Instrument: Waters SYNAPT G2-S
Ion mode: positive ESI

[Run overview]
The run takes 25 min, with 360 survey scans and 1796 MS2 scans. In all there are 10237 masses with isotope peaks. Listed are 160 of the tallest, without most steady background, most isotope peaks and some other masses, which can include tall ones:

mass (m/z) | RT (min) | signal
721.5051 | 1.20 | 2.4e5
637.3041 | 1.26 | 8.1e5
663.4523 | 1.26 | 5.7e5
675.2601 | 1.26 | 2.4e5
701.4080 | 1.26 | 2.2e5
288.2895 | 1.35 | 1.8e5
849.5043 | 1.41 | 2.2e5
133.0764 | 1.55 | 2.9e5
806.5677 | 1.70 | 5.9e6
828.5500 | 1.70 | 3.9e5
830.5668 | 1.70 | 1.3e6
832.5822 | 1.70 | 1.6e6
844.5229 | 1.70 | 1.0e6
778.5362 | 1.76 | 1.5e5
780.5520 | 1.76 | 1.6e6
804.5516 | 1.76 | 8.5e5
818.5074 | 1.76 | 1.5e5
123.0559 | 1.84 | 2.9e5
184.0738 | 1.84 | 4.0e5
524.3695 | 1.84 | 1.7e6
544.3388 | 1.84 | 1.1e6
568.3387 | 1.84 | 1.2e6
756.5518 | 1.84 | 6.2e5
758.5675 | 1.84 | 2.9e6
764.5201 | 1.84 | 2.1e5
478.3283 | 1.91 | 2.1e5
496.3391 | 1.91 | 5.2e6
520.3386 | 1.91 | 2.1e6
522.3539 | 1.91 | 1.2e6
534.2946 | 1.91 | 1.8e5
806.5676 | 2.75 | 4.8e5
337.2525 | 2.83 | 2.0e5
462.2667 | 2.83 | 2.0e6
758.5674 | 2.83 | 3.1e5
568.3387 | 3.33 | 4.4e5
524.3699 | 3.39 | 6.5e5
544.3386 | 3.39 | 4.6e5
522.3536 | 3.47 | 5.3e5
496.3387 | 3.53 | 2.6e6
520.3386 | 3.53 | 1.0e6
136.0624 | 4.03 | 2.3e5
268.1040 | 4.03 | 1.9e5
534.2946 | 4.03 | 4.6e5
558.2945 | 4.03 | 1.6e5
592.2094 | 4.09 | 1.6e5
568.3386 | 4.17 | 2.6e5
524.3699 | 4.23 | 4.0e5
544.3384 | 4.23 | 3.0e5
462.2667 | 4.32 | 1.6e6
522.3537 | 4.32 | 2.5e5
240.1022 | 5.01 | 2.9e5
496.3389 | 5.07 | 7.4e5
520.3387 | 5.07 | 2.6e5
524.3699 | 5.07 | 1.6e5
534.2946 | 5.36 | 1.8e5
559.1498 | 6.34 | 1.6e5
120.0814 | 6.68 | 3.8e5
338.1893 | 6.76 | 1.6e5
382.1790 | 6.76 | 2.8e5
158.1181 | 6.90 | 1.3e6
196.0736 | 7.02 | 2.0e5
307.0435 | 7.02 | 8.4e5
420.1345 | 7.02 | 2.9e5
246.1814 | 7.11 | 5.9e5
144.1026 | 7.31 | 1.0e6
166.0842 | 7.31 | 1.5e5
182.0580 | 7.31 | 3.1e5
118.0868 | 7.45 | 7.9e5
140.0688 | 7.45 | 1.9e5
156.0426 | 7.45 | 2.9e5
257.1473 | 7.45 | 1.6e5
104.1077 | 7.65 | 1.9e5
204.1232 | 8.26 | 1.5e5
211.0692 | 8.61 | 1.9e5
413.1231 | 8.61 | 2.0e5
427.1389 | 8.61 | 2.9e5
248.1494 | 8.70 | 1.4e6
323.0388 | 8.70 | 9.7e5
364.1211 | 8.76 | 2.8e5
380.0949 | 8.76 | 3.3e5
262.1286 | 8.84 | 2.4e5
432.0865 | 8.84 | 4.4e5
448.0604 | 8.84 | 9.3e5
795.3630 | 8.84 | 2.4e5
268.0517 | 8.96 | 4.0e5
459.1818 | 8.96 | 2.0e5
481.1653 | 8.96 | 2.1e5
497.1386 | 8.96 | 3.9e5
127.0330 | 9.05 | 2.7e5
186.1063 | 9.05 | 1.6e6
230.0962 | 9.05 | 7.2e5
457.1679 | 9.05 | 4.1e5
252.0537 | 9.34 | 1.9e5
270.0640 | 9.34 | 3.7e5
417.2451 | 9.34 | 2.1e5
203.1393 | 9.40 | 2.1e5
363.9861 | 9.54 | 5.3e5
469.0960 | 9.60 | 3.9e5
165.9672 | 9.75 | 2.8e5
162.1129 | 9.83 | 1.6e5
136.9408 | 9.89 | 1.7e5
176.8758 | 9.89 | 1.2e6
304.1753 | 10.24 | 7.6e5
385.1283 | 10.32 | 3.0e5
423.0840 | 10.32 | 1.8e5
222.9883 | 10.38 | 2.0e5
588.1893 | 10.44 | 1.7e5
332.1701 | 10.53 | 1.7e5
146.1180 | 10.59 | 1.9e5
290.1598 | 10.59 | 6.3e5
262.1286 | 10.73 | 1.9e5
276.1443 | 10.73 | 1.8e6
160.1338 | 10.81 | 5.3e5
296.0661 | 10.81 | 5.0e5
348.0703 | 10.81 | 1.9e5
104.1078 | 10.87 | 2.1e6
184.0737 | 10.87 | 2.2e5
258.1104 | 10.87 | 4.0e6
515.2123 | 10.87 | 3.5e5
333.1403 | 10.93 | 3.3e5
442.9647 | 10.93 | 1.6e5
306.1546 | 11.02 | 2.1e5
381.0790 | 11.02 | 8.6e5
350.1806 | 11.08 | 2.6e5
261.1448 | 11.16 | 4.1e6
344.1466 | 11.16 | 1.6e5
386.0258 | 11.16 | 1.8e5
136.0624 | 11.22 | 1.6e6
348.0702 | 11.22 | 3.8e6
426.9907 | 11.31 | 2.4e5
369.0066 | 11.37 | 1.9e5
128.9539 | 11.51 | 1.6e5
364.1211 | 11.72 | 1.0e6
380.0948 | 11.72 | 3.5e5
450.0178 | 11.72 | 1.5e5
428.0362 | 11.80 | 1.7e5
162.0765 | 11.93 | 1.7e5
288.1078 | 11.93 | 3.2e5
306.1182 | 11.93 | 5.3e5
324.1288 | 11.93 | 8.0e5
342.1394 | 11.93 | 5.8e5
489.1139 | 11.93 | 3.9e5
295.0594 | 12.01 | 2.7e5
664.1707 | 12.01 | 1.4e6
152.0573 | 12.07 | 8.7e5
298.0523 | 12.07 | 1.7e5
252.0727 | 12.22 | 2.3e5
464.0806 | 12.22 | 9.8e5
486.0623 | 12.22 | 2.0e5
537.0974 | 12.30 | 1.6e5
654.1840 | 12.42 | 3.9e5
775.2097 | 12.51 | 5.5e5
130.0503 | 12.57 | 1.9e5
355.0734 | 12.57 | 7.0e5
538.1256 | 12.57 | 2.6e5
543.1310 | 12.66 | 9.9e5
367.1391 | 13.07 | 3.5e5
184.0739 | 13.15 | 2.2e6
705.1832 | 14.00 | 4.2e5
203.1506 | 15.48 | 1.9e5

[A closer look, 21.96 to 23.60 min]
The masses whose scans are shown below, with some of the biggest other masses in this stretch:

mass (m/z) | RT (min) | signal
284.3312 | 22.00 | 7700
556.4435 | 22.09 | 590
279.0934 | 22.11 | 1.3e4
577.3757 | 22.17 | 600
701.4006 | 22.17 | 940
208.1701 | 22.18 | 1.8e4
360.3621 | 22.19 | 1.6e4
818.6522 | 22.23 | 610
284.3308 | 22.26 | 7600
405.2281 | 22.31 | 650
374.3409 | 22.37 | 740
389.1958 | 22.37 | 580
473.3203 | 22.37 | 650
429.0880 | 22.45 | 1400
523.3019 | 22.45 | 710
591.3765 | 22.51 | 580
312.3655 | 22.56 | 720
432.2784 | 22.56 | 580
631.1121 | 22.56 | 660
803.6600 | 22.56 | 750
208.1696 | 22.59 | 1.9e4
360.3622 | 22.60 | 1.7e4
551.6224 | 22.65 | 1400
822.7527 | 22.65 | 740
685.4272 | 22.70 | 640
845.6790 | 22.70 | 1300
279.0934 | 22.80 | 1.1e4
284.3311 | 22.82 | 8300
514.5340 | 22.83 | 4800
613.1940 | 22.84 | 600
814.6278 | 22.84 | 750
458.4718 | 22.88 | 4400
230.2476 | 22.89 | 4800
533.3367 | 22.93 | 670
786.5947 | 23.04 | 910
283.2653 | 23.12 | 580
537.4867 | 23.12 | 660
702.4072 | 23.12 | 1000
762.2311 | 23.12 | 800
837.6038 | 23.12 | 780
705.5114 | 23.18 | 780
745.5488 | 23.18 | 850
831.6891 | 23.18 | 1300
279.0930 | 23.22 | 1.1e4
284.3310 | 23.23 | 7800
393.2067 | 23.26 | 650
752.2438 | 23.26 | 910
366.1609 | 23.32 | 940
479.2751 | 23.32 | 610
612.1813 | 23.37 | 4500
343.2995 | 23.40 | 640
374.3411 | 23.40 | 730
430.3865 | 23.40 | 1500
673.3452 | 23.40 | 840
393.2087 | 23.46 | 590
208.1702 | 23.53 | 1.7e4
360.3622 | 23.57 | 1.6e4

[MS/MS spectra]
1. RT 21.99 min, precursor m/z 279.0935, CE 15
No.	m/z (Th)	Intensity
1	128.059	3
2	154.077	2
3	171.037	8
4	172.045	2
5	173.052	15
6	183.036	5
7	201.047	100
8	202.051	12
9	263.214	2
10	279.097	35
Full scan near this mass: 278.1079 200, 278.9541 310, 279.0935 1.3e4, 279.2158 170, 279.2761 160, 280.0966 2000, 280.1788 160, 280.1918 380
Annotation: Likely Triphenylphosphine oxide, O=P(c1ccccc1)(c1ccccc1)c1ccccc1 (C18H15OP, [M+H]+). Confidence 0.71. Likely class: Benzene and substituted derivatives.
Ranked candidates for C18H15OP [M+H]+:
- 71% Triphenylphosphine oxide, O=P(c1ccccc1)(c1ccccc1)c1ccccc1
- 29% something else
Peak formulas, by exact mass:
- 201.047 C12H10OP+ (*P(=O)(c1ccccc1)c1ccccc1)
- 279.097 C18H16OP+ (precursor)

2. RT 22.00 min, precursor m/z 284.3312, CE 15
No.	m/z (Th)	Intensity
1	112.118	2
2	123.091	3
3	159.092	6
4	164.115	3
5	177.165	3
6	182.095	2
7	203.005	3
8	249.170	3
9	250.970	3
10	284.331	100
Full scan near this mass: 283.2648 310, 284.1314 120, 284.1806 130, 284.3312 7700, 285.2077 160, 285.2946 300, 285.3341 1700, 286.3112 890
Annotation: Best ion formula, uncertain: C19H42N+. A better scan would help confirm this.

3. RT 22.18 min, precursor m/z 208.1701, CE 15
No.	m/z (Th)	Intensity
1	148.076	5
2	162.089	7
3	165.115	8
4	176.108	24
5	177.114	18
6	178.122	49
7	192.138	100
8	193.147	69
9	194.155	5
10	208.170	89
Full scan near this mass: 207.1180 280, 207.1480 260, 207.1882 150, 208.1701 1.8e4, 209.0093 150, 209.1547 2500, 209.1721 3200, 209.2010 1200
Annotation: Best ion formula, uncertain: C13H22NO+. Confidence 0.57.
Ranked candidates for C13H21NO [M+H]+:
- 13% CC(C)(C)c1ccc(O)c(C(C)(C)C)n1 (in silico)
- 87% something else
Peak formulas, by exact mass:
- 178.122 C11H16NO+
- 192.138 C12H18NO+
- 193.147 C12H19NO+•
- 194.155 C12H20NO+
- 208.170 C13H22NO+ (precursor)

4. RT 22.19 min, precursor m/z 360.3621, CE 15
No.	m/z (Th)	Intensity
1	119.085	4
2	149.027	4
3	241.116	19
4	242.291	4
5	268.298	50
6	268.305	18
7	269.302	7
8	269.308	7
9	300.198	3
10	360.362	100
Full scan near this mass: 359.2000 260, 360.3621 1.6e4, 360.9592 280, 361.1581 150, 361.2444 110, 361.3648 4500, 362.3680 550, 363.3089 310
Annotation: The ion is C25H46N+.

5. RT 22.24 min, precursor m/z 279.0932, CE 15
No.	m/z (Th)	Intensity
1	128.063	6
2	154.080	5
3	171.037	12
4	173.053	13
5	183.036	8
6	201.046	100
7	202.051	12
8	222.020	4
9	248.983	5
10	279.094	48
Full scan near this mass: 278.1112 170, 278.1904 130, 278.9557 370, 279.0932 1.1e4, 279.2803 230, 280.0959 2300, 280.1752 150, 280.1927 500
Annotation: Tentatively Triphenylphosphine oxide, O=P(c1ccccc1)(c1ccccc1)c1ccccc1 (C18H15OP, [M+H]+). Confidence 0.62. Likely class: Benzene and substituted derivatives. A better scan would help confirm this.
Ranked candidates for C18H15OP [M+H]+:
- 62% Triphenylphosphine oxide, O=P(c1ccccc1)(c1ccccc1)c1ccccc1
- 38% something else
Peak formulas, by exact mass:
- 201.046 C12H10OP+
- 279.094 C18H16OP+ (precursor)

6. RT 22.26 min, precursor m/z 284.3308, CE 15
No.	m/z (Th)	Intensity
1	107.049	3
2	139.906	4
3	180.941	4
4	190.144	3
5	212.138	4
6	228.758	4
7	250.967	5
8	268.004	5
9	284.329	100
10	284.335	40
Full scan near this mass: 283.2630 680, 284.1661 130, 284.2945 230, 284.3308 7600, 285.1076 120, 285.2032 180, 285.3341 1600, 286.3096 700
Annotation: Best ion formula, uncertain: C19H42N+.

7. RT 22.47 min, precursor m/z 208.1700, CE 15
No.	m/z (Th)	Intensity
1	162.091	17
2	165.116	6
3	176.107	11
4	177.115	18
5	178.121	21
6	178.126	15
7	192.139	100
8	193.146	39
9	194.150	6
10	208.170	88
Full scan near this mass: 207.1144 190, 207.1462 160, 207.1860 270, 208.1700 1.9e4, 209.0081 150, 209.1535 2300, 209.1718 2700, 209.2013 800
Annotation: Best ion formula, uncertain: C13H22NO+. Confidence 0.57.
Ranked candidates for C13H21NO [M+H]+:
- 13% CC(C)(C)c1ccc(O)c(C(C)(C)C)n1 (in silico)
- 87% something else
Peak formulas, by exact mass:
- 192.139 C12H18NO+
- 193.146 C12H19NO+•
- 208.170 C13H22NO+ (precursor)

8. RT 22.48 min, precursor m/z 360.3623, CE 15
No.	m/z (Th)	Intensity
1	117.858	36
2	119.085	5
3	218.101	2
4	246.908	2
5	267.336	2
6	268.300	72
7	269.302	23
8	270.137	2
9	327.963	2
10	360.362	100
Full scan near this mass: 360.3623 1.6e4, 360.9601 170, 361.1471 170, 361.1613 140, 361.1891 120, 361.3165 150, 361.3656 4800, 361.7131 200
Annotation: Tentatively Cetalkonium, CCCCCCCCCCCCCCCC[N+](C)(C)Cc1ccccc1 or a related isomer (C25H46N, [M]+). Confidence 0.56. Likely class: Benzene and substituted derivatives.
Peak formulas, by exact mass:
- 119.085 C9H11+
- 268.300 C18H38N+
- 360.362 C25H46N+ (precursor)

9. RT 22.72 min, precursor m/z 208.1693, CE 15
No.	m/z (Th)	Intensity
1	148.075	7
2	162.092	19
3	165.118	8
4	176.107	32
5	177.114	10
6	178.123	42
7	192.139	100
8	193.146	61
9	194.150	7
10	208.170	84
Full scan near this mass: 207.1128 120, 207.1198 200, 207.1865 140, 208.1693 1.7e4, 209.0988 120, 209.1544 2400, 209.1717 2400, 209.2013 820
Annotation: Candidate ion formulas, none certain: C13H22NO+ 0.67. The first would be C13H21NO as [M+H]+. Assuming C13H22NO+: fragments: 192.139 C12H18NO+, 178.123 C11H16NO+. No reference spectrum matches.

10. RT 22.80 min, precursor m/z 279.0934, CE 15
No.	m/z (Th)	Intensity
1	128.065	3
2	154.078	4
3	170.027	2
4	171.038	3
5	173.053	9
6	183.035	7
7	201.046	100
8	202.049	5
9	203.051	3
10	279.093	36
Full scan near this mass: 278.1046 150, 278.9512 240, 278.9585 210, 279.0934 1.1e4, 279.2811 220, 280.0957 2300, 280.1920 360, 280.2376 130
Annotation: Tentatively Triphenylphosphine oxide, O=P(c1ccccc1)(c1ccccc1)c1ccccc1 (C18H15OP, [M+H]+). Confidence 0.70. Likely class: Benzene and substituted derivatives. A better scan would help confirm this.
Ranked candidates for C18H15OP [M+H]+:
- 70% Triphenylphosphine oxide, O=P(c1ccccc1)(c1ccccc1)c1ccccc1
- 30% something else
Peak formulas, by exact mass:
- 201.046 C12H10OP+
- 279.093 C18H16OP+ (precursor)

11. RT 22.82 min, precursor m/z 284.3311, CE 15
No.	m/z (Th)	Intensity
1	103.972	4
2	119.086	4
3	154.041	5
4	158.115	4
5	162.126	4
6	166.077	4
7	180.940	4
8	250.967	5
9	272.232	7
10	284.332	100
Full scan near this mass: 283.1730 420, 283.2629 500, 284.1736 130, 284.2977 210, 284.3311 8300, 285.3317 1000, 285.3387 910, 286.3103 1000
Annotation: No confident formula. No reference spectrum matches.

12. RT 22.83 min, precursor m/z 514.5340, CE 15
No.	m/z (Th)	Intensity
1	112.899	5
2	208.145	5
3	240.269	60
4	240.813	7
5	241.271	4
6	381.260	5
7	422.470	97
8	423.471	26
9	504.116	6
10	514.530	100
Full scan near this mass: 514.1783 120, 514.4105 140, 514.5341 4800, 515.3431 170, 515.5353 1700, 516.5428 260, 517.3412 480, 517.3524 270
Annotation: Best ion formula, uncertain: C36H68N+. A better scan would help confirm this.

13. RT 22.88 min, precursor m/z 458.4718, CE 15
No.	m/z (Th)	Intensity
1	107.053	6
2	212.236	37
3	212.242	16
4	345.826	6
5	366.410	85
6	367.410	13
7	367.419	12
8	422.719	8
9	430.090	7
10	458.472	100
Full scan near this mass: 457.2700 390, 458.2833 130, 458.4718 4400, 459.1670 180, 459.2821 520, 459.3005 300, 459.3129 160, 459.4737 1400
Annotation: C32H60N+; most likely C32H60N as [M]+. No structure assigned. Confidence 0.74. Likely class: Benzene and substituted derivatives.
Ranked candidates for C32H60N [M]+:
- 49% benzyl-didodecyl-methylazanium, CCCCCCCCCCCC[N+](C)(CCCCCCCCCCCC)Cc1ccccc1
- 5% benzyl-propyl-di(undecyl)azanium, CCCCCCCCCCC[N+](CCC)(CCCCCCCCCCC)Cc1ccccc1
- 46% something else
Peak formulas, by exact mass:
- 366.410 C25H52N+
- 458.472 C32H60N+ (precursor)

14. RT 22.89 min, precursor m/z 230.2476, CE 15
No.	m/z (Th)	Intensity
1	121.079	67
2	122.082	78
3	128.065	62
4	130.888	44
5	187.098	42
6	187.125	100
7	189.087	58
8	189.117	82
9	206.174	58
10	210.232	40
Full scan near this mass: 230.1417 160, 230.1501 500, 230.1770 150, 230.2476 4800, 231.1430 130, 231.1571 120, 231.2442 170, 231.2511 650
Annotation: Best ion formula, uncertain: C14H32NO+. Some main peaks are unassigned, so the spectrum may be mixed.

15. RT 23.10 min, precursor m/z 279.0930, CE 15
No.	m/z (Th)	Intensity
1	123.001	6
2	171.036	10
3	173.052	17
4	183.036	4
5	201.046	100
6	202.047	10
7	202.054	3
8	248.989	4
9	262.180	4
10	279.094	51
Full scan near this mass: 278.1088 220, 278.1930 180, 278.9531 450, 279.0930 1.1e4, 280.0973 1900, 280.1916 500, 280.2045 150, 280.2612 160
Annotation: Tentatively Triphenylphosphine oxide, O=P(c1ccccc1)(c1ccccc1)c1ccccc1 (C18H15OP, [M+H]+). Confidence 0.69. Likely class: Benzene and substituted derivatives. A better scan would help confirm this.
Ranked candidates for C18H15OP [M+H]+:
- 69% Triphenylphosphine oxide, O=P(c1ccccc1)(c1ccccc1)c1ccccc1
- 31% something else
Peak formulas, by exact mass:
- 201.046 C12H10OP+
- 279.094 C18H16OP+ (precursor)

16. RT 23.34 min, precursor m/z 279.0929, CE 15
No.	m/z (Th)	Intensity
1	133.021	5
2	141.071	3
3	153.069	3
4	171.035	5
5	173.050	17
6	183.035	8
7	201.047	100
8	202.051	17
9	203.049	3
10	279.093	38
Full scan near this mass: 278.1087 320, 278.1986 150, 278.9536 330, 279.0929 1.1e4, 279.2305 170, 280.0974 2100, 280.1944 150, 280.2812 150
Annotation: Tentatively Triphenylphosphine oxide, O=P(c1ccccc1)(c1ccccc1)c1ccccc1 (C18H15OP, [M+H]+). Confidence 0.69. Likely class: Benzene and substituted derivatives. A better scan would help confirm this.
Ranked candidates for C18H15OP [M+H]+:
- 69% Triphenylphosphine oxide, O=P(c1ccccc1)(c1ccccc1)c1ccccc1
- 31% something else
Peak formulas, by exact mass:
- 201.047 C12H10OP+
- 279.093 C18H16OP+ (precursor)

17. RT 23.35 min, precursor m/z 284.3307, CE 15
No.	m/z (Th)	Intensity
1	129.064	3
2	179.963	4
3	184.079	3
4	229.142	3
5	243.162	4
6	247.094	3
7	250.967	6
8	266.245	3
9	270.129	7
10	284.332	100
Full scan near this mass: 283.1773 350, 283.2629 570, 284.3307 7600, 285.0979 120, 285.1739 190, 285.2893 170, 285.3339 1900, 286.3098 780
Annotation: Best ion formula, uncertain: C19H42N+.

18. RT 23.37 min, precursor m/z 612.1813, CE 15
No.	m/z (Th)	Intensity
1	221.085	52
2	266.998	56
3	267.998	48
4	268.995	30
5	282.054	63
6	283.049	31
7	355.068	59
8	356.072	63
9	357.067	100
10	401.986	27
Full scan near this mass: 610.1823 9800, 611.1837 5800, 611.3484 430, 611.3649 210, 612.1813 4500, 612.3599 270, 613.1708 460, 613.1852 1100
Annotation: Candidate ion formulas, none certain: C29H30N3O12+ 0.16. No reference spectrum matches.

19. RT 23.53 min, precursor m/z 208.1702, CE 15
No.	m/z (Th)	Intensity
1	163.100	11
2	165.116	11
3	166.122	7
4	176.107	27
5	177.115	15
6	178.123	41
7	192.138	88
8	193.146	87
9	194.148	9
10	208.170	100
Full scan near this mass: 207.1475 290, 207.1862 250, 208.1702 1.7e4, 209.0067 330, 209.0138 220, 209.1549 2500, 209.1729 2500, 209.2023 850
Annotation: Best ion formula, uncertain: C13H22NO+. Confidence 0.57.
Ranked candidates for C13H21NO [M+H]+:
- 13% CC(C)(C)c1ccc(O)c(C(C)(C)C)n1 (in silico)
- 87% something else
Peak formulas, by exact mass:
- 165.116 C10H15NO+•
- 178.123 C11H16NO+
- 192.138 C12H18NO+
- 193.146 C12H19NO+•
- 208.170 C13H22NO+ (precursor)

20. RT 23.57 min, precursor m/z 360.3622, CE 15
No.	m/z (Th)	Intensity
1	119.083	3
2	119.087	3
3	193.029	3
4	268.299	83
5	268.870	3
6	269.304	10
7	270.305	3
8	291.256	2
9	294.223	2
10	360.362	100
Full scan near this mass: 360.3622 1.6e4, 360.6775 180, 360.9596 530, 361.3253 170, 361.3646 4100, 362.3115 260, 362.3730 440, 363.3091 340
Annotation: The ion is C25H46N+. A better scan would help confirm this.

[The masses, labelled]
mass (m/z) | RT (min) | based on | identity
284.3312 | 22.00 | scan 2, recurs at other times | tentatively C19H42N+ (perhaps background, or a peak's tail)
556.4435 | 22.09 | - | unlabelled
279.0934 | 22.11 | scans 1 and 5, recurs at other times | likely Triphenylphosphine oxide, C18H15OP [M+H]+, usually a lab contaminant (perhaps background, or a peak's tail)
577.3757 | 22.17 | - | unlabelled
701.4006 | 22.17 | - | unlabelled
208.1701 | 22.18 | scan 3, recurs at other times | tentatively C13H22NO+ (perhaps background, or a peak's tail)
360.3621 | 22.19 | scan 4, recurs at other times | probably C25H46N+ (perhaps background, or a peak's tail)
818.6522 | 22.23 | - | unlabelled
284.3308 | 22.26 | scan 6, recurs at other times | tentatively C19H42N+ (perhaps background, or a peak's tail)
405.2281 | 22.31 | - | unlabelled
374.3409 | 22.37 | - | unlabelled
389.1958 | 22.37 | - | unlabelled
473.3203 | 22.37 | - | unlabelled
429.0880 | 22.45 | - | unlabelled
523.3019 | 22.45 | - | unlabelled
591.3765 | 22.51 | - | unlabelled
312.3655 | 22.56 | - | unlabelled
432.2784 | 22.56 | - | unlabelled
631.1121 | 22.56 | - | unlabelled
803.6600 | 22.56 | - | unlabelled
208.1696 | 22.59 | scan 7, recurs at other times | tentatively C13H22NO+ (perhaps background, or a peak's tail)
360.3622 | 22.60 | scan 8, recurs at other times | tentatively Cetalkonium or an isomer, C25H46N [M]+, usually a lab contaminant (perhaps background, or a peak's tail)
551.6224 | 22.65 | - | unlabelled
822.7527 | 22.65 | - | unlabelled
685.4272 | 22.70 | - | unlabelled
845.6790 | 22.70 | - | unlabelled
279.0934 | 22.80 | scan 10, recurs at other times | tentatively Triphenylphosphine oxide, C18H15OP [M+H]+, usually a lab contaminant (perhaps background, or a peak's tail)
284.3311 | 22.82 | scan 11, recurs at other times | unlabelled (perhaps background, or a peak's tail)
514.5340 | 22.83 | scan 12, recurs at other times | tentatively C36H68N+ (perhaps background, or a peak's tail)
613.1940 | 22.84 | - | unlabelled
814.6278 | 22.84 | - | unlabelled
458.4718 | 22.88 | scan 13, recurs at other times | probably C32H60N [M]+ (perhaps background, or a peak's tail)
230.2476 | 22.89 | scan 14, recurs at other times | tentatively C14H32NO+ (the spectrum may be mixed) (perhaps background, or a peak's tail)
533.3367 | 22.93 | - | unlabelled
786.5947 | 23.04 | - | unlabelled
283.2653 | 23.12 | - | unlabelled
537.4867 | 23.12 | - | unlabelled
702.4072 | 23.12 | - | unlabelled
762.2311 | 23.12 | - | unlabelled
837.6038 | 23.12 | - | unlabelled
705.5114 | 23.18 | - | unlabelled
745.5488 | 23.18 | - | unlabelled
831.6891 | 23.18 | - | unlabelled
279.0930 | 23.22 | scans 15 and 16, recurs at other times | tentatively Triphenylphosphine oxide, C18H15OP [M+H]+, usually a lab contaminant (perhaps background, or a peak's tail)
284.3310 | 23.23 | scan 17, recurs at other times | tentatively C19H42N+ (perhaps background, or a peak's tail)
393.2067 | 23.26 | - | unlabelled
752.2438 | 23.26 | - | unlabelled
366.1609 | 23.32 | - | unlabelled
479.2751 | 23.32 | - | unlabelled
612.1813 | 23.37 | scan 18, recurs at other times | unlabelled (perhaps background, or a peak's tail)
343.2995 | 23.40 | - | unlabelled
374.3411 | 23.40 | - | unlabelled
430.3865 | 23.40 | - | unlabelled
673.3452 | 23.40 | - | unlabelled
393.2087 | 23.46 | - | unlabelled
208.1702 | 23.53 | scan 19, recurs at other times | tentatively C13H22NO+ (perhaps background, or a peak's tail)
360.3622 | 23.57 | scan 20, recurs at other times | probably C25H46N+ (perhaps background, or a peak's tail)